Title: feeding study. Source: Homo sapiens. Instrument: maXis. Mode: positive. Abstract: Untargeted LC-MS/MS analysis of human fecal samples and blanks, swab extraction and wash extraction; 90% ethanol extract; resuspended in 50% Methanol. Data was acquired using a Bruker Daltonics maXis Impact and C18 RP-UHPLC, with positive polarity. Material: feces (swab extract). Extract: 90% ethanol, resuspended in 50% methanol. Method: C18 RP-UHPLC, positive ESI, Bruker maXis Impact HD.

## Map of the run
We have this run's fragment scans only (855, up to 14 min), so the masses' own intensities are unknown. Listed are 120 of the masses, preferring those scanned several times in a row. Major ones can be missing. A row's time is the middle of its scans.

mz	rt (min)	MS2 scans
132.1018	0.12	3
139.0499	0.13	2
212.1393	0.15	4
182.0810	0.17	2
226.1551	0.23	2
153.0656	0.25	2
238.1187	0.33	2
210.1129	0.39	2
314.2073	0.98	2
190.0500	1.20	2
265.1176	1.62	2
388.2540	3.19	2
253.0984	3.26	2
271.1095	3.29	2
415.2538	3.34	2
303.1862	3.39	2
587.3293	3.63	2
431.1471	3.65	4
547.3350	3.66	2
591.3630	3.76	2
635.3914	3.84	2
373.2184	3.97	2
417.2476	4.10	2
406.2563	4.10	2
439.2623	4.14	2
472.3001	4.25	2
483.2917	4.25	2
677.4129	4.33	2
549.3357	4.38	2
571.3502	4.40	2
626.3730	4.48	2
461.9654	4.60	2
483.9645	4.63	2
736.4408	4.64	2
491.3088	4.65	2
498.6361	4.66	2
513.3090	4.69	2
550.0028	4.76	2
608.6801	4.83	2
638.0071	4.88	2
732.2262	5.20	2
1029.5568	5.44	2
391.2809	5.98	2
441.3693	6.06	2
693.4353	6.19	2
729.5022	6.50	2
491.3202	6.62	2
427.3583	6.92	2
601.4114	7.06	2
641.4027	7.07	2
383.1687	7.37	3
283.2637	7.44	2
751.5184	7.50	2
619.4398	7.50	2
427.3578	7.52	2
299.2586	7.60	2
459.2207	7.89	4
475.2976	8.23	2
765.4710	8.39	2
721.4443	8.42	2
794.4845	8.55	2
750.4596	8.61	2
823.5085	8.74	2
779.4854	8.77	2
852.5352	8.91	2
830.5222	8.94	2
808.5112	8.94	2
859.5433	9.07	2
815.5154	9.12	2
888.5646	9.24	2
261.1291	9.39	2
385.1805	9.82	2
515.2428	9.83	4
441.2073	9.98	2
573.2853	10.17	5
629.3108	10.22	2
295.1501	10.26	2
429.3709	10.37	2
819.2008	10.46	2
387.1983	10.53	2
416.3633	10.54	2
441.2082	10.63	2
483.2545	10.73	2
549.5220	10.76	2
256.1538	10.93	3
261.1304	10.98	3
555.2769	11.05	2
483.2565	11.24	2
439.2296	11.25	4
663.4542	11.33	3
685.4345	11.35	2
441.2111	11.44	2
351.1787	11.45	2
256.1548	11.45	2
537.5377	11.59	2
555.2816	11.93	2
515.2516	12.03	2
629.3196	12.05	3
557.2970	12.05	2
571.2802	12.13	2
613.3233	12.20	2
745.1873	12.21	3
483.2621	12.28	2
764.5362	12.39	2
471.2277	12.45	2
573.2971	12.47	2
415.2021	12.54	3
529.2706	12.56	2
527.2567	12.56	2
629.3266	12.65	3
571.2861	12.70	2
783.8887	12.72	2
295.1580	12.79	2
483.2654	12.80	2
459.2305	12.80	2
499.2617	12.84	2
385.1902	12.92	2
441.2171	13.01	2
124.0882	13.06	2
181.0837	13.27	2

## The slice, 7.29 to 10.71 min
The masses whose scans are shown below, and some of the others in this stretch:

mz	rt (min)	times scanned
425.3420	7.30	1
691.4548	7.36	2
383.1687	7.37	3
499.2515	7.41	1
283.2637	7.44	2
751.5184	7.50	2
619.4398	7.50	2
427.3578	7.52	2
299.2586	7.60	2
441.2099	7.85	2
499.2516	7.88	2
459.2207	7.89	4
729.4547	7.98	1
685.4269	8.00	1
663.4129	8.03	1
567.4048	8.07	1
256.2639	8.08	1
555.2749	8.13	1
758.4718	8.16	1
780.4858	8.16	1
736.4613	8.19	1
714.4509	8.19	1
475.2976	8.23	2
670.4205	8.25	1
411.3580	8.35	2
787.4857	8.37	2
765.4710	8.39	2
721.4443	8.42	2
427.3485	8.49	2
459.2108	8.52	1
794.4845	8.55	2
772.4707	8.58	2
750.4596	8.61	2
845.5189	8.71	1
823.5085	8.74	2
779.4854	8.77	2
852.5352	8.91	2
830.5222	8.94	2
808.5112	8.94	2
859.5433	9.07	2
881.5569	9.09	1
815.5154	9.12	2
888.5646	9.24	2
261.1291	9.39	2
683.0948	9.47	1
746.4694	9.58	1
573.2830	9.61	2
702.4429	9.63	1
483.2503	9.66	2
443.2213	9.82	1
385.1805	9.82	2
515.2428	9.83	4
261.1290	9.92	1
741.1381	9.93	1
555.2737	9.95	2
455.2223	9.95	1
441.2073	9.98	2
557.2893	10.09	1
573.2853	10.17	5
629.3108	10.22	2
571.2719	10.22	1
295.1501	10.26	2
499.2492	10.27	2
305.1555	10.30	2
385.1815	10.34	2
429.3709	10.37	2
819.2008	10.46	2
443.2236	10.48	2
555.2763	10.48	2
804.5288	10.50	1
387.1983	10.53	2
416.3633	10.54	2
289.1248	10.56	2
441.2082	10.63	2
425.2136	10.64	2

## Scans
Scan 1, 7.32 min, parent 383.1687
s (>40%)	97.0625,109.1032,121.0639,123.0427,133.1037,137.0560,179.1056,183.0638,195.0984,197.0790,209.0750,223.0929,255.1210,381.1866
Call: Tentative composition C19H27O8+. A better scan would help confirm this. Confidence 0.78.
Peaks:
  255.1210 C13H19O5+
  197.0790 C10H13O4+
  183.0638 C9H11O4+
  179.1056 C11H15O2+
  123.0427 C7H7O2+
  121.0639 C8H9O+

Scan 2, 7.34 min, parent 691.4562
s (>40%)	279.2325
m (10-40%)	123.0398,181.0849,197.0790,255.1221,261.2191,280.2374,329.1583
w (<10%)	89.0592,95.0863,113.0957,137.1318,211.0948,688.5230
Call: Low-mass fragments fit 95.0863 C7H11+, 89.0592 C4H9O2+. No formula scored well. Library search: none.

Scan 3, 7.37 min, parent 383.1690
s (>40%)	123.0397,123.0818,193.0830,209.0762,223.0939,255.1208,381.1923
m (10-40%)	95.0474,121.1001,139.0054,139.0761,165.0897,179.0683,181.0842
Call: Tentative composition C19H27O8+. Much of the strong signal is not assigned to this ion.

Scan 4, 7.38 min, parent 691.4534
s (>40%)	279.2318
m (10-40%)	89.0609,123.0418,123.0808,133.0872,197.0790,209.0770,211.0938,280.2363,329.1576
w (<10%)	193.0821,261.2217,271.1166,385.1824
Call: Low-mass fragments fit 89.0609 C4H9O2+. No formula scored well. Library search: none.

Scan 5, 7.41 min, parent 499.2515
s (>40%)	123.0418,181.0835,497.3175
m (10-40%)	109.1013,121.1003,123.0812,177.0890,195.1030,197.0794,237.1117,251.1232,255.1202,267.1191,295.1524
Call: Low-mass fragments fit 109.1013 C8H13+. No formula scored well. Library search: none.

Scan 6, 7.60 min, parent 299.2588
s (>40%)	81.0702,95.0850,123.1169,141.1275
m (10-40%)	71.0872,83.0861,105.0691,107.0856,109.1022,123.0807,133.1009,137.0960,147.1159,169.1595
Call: Tentatively 10-Oxooctadecanoic acid, CCCCCCCCC(=O)CCCCCCCCC(=O)O (C18H34O3, [M+H]+). Confidence 0.64. Class: Fatty Acyls.
Peaks:
  169.1595 C11H21O+
  147.1159 C11H15+
  141.1275 C9H17O+
  137.0960 C9H13O+
  133.1009 C10H13+
  123.1169 C9H15+
  123.0807 C8H11O+
  109.1022 C8H13+
  107.0856 C8H11+
  105.0691 C8H9+
  95.0850 C7H11+
  83.0861 C6H11+
  81.0702 C6H9+
Structure candidates for C18H34O3 [M+H]+, most likely first:
  10-Oxooctadecanoic acid, CCCCCCCCC(=O)CCCCCCCCC(=O)O: 0.64
  other: 0.36

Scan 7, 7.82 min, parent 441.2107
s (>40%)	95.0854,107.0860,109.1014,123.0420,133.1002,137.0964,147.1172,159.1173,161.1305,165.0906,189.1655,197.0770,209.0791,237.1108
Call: Tentative composition C20H34NaO9+. A better scan would help confirm this. Confidence 0.69.
Peaks:
  197.0770 C8H14NaO4+
  189.1655 C14H21+
  165.0906 C10H13O2+
  159.1173 C12H15+
  147.1172 C11H15+
  137.0964 C9H13O+
  123.0420 C5H8NaO2+
  109.1014 C8H13+
  107.0860 C8H11+
  95.0854 C7H11+

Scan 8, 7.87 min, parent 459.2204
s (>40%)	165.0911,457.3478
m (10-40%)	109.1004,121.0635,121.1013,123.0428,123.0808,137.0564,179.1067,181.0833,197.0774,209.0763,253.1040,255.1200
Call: Low-mass fragments fit 121.1013 C9H13+. No formula scored well. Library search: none.

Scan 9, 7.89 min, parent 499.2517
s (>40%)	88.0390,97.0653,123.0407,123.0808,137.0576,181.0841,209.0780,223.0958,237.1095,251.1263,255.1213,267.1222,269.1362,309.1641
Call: Low-mass fragments fit 88.0390 C3H6NO2+. No formula scored well. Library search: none.

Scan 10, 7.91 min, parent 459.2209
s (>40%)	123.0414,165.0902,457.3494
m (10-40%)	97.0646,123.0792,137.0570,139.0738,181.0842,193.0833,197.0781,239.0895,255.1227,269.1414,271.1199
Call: No formula scored well. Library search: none.

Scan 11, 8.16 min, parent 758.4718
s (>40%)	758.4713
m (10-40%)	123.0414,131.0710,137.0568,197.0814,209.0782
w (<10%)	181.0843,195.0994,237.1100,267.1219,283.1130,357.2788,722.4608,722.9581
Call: Candidate ion formulas, none certain: C41H70NNaO8P+ 0.15. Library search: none.

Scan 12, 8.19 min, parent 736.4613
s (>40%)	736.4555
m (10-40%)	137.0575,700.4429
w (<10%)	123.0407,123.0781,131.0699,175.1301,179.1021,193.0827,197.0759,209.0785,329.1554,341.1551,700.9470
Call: Losses from the precursor: 2 H2O to 700.4429. No formula scored well. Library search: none.

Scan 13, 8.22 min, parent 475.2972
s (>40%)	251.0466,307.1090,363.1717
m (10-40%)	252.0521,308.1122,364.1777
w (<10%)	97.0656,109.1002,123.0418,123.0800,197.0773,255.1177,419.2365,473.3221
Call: C28H44O4P+; most likely C28H43O4P as [M+H]+. No structure assigned. Confidence 0.87. Class: Organic phosphoric acids and derivatives.
Peaks:
  419.2365 C24H36O4P+ loss of C4H8
  363.1717 C20H28O4P+
  307.1090 C16H20O4P+
  255.1177 C20H15+
  251.0466 C12H12O4P+
  123.0800 C8H11O+
  109.1002 C8H13+
  97.0656 C6H9O+

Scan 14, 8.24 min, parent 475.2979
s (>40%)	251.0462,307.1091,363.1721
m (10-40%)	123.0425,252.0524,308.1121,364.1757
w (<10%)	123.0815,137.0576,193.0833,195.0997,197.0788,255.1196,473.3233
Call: Tentatively bis(2,4-ditert-butylphenyl) hydrogen phosphate, CC(C)(C)c1ccc(OP(=O)(O)Oc2ccc(C(C)(C)C)cc2C(C)(C)C)c(C(C)(C)C)c1 (C28H43O4P, [M+H]+). Confidence 0.68. Class: Organic phosphoric acids and derivatives.
Peaks:
  363.1721 C20H28O4P+
  307.1091 C16H20O4P+
  251.0462 C12H12O4P+
  123.0815 C8H11O+
Structure candidates for C28H43O4P [M+H]+, most likely first:
  bis(2,4-ditert-butylphenyl) hydrogen phosphate, CC(C)(C)c1ccc(OP(=O)(O)Oc2ccc(C(C)(C)C)cc2C(C)(C)C)c(C(C)(C)C)c1: 0.68
  other: 0.32

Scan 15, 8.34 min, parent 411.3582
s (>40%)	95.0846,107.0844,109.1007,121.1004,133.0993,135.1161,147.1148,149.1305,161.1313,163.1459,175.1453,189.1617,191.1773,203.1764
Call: C29H47O+; most likely C29H46O as [M+H]+. No structure assigned.

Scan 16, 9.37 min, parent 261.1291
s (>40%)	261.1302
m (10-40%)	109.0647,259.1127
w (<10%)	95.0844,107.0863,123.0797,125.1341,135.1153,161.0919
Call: Tentative composition C19H17O+. A better scan would help confirm this.

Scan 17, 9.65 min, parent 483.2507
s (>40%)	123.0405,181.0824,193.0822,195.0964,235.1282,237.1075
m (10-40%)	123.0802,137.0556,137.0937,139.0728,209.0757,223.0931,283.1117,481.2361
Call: No formula scored well. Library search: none.

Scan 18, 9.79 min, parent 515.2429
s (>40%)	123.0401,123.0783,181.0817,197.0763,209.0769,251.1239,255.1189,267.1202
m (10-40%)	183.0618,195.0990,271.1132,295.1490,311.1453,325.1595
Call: Tentative composition C21H35N6O9+. The call may need more than this one scan. Confidence 0.58.

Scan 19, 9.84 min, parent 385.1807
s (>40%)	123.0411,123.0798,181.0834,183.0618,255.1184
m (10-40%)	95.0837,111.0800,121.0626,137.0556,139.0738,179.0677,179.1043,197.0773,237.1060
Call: No formula scored well. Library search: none.

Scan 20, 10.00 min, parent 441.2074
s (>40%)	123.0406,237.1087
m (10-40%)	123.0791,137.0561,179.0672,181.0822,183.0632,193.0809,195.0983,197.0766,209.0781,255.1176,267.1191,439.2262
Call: C20H34NaO9+; most likely C20H34O9 as [M+Na]+. No structure assigned. A better scan would help confirm this. Confidence 0.77.
Peaks:
  267.1191 C12H20NaO5+
  237.1087 C11H18NaO4+
  209.0781 C9H14NaO4+
  197.0766 C8H14NaO4+
  195.0983 C9H16NaO3+
  183.0632 C7H12NaO4+
  181.0822 C8H14NaO3+
  179.0672 C8H12NaO3+
  137.0561 C6H10NaO2+
  123.0406 C5H8NaO2+

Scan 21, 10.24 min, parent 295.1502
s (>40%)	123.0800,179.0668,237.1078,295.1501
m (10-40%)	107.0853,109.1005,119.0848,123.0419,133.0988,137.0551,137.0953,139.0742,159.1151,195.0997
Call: Tentative composition C14H24NaO5+. May be an in-source fragment. Confidence 0.62.
Peaks:
  295.1501 precursor
  237.1078 C11H18NaO4+ loss of C3H6O
  195.0997 C9H16NaO3+
  179.0668 C8H12NaO3+
  137.0953 C9H13O+
  123.0800 C8H11O+
  123.0419 C5H8NaO2+
  119.0848 C9H11+
  109.1005 C8H13+
  107.0853 C8H11+

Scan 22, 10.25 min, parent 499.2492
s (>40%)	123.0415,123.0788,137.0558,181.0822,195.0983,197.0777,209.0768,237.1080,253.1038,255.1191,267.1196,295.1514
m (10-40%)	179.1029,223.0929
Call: Tentative composition C23H40NaO10+. Confidence 0.56.
Peaks:
  267.1196 C12H20NaO5+
  253.1038 C11H18NaO5+
  237.1080 C11H18NaO4+
  223.0929 C10H16NaO4+
  209.0768 C9H14NaO4+
  197.0777 C8H14NaO4+
  195.0983 C9H16NaO3+
  181.0822 C8H14NaO3+
  179.1029 C9H16NaO2+
  137.0558 C6H10NaO2+
  123.0788 C6H12NaO+
  123.0415 C5H8NaO2+

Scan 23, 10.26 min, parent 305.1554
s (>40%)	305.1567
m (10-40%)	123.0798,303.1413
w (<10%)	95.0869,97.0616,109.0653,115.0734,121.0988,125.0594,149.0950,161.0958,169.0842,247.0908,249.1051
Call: Low-mass fragments fit 95.0869 C7H11+. No formula scored well. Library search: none.

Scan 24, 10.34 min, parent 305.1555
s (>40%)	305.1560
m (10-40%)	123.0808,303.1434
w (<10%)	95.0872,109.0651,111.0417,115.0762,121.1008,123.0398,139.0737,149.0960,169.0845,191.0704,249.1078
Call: No formula scored well. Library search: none.

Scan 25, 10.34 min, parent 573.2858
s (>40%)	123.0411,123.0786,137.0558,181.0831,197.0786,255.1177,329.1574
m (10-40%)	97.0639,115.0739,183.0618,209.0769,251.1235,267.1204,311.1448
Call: Candidate ion formulas, none certain: C26H46NaO12+ 0.09. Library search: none.

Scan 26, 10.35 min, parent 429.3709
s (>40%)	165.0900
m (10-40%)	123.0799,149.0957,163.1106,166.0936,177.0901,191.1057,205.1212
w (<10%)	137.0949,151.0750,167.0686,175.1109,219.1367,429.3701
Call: Tentative composition C29H49O2+. Confidence 0.58.
Peaks:
  429.3701 precursor
  219.1367 C14H19O2+
  205.1212 C13H17O2+
  191.1057 C12H15O2+
  177.0901 C11H13O2+
  175.1109 C12H15O+
  165.0900 C10H13O2+
  163.1106 C11H15O+
  151.0750 C9H11O2+
  149.0957 C10H13O+
  137.0949 C9H13O+
  123.0799 C8H11O+

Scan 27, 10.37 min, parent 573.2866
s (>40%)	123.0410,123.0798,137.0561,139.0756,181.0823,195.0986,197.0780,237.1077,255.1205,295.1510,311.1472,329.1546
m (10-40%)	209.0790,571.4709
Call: Candidate ion formulas, none certain: C26H46NaO12+ 0.09. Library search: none.

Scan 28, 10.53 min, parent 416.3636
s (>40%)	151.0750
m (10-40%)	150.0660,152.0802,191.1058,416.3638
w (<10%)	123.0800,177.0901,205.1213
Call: Candidate ion formulas, none certain: C26H46N3O+ 0.24. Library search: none.

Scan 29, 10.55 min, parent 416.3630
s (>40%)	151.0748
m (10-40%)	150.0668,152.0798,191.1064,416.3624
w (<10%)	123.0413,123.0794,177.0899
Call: Candidate ion formulas, none certain: C26H46N3O+ 0.23. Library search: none.

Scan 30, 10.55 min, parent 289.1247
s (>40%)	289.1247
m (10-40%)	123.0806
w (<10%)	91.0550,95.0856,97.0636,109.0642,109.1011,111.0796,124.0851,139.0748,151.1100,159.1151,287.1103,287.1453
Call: Low-mass fragments fit 109.1011 C8H13+, 95.0856 C7H11+, 91.0550 C7H7+. Commonly read as 91.0550 (benzyl or tropylium), though other structures fit. Candidate ion formulas, none certain: C11H22NaO7+ 0.17. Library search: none.

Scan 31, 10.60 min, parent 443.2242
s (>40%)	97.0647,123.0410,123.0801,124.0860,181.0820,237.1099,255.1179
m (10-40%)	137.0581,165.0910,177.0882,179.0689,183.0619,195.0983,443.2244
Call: Tentative composition C20H36NaO9+. A better scan would help confirm this. Confidence 0.72.
Peaks:
  443.2244 precursor
  255.1179 C11H20NaO5+
  195.0983 C9H16NaO3+
  183.0619 C7H12NaO4+
  181.0820 C8H14NaO3+
  177.0882 C9H14NaO2+
  165.0910 C10H13O2+
  137.0581 C6H10NaO2+
  123.0801 C8H11O+
  123.0410 C5H8NaO2+
  97.0647 C6H9O+

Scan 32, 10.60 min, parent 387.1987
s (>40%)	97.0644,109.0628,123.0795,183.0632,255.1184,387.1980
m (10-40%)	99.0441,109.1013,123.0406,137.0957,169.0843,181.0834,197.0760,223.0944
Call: Tentative composition C17H32NaO8+. Another ion of the same compound would help confirm this. Confidence 0.62.
Peaks:
  387.1980 precursor
  255.1184 C11H20NaO5+
  223.0944 C10H16NaO4+
  183.0632 C7H12NaO4+
  181.0834 C8H14NaO3+
  137.0957 C9H13O+
  123.0406 C5H8NaO2+
  109.1013 C8H13+
  109.0628 C5H10NaO+
  99.0441 C5H7O2+
  97.0644 C6H9O+

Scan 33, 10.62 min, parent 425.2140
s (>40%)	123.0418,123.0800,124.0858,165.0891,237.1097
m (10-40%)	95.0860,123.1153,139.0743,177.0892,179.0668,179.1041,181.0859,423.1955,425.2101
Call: C20H34NaO8+; most likely C20H34O8 as [M+Na]+. No structure assigned. A better scan would help confirm this. Confidence 0.72.
Peaks:
  425.2101 precursor
  237.1097 C11H18NaO4+
  181.0859 C10H13O3+
  179.1041 C9H16NaO2+
  179.0668 C8H12NaO3+
  177.0892 C9H14NaO2+
  165.0891 C8H14NaO2+
  123.0800 C8H11O+
  123.0418 C5H8NaO2+
  95.0860 C7H11+

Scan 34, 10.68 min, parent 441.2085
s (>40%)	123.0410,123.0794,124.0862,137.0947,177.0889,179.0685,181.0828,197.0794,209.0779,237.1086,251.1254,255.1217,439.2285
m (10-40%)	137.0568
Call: No formula scored well. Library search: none.

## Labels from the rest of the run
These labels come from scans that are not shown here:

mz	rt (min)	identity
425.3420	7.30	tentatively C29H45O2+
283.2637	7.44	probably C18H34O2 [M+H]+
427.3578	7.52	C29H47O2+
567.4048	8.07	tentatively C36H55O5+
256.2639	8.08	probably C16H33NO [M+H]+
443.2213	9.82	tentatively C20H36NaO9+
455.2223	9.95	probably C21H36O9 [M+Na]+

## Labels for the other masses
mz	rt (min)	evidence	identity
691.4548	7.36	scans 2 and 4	unlabelled
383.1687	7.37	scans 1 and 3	tentatively C19H27O8+
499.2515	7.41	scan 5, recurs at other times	unlabelled (perhaps background, or a peak's tail)
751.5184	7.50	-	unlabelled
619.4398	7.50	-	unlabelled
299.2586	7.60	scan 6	tentatively 10-Oxooctadecanoic acid, C18H34O3 [M+H]+
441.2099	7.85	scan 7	tentatively C20H34NaO9+
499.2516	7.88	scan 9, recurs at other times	unlabelled (perhaps background, or a peak's tail)
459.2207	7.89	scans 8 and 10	unlabelled
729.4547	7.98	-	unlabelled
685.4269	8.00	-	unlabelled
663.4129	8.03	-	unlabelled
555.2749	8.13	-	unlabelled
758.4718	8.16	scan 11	unlabelled
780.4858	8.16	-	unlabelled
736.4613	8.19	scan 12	unlabelled
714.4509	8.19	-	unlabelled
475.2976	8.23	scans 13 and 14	tentatively bis(2,4-ditert-butylphenyl) hydrogen phosphate, C28H43O4P [M+H]+, usually a lab contaminant
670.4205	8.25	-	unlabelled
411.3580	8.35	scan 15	probably C29H46O [M+H]+
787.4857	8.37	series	likely a PEG-type polymer or detergent, one of a series with steps of C2H4O
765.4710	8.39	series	likely a PEG-type polymer or detergent, one of a series with steps of C2H4O
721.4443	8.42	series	likely a PEG-type polymer or detergent, one of a series with steps of C2H4O
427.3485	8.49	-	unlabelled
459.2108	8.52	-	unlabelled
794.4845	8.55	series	likely a PEG-type polymer or detergent, one of a series with steps of C2H4O
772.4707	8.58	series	likely a PEG-type polymer or detergent, one of a series with steps of C2H4O
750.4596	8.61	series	likely a PEG-type polymer or detergent, one of a series with steps of C2H4O
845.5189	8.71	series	likely a PEG-type polymer or detergent, one of a series with steps of C2H4O
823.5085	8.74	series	likely a PEG-type polymer or detergent, one of a series with steps of C2H4O
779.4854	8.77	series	likely a PEG-type polymer or detergent, one of a series with steps of C2H4O
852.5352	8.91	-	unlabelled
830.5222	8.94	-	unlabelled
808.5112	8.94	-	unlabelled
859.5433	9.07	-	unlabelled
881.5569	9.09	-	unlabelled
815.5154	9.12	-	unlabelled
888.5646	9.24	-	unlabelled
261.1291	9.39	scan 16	tentatively C19H17O+
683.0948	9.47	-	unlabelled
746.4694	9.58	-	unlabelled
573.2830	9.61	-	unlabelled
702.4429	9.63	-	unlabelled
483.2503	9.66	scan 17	unlabelled
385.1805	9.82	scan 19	unlabelled
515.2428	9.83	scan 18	tentatively C21H35N6O9+
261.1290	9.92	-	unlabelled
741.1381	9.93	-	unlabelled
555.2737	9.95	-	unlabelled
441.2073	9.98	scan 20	probably C20H34O9 [M+Na]+
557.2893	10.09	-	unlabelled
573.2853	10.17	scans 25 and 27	unlabelled
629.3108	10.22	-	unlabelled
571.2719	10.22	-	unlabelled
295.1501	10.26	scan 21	tentatively C14H24NaO5+
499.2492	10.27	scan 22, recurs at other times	tentatively C23H40NaO10+ (perhaps background, or a peak's tail)
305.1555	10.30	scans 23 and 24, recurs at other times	unlabelled (perhaps background, or a peak's tail)
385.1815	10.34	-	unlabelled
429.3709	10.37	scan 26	tentatively C29H49O2+
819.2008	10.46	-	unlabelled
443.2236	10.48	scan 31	tentatively C20H36NaO9+
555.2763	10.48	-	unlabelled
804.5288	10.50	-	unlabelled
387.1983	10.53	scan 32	tentatively C17H32NaO8+
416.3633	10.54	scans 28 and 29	unlabelled
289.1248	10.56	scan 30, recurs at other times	unlabelled (perhaps background, or a peak's tail)
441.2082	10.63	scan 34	unlabelled
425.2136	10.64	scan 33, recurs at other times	probably C20H34O8 [M+Na]+ (perhaps background, or a peak's tail)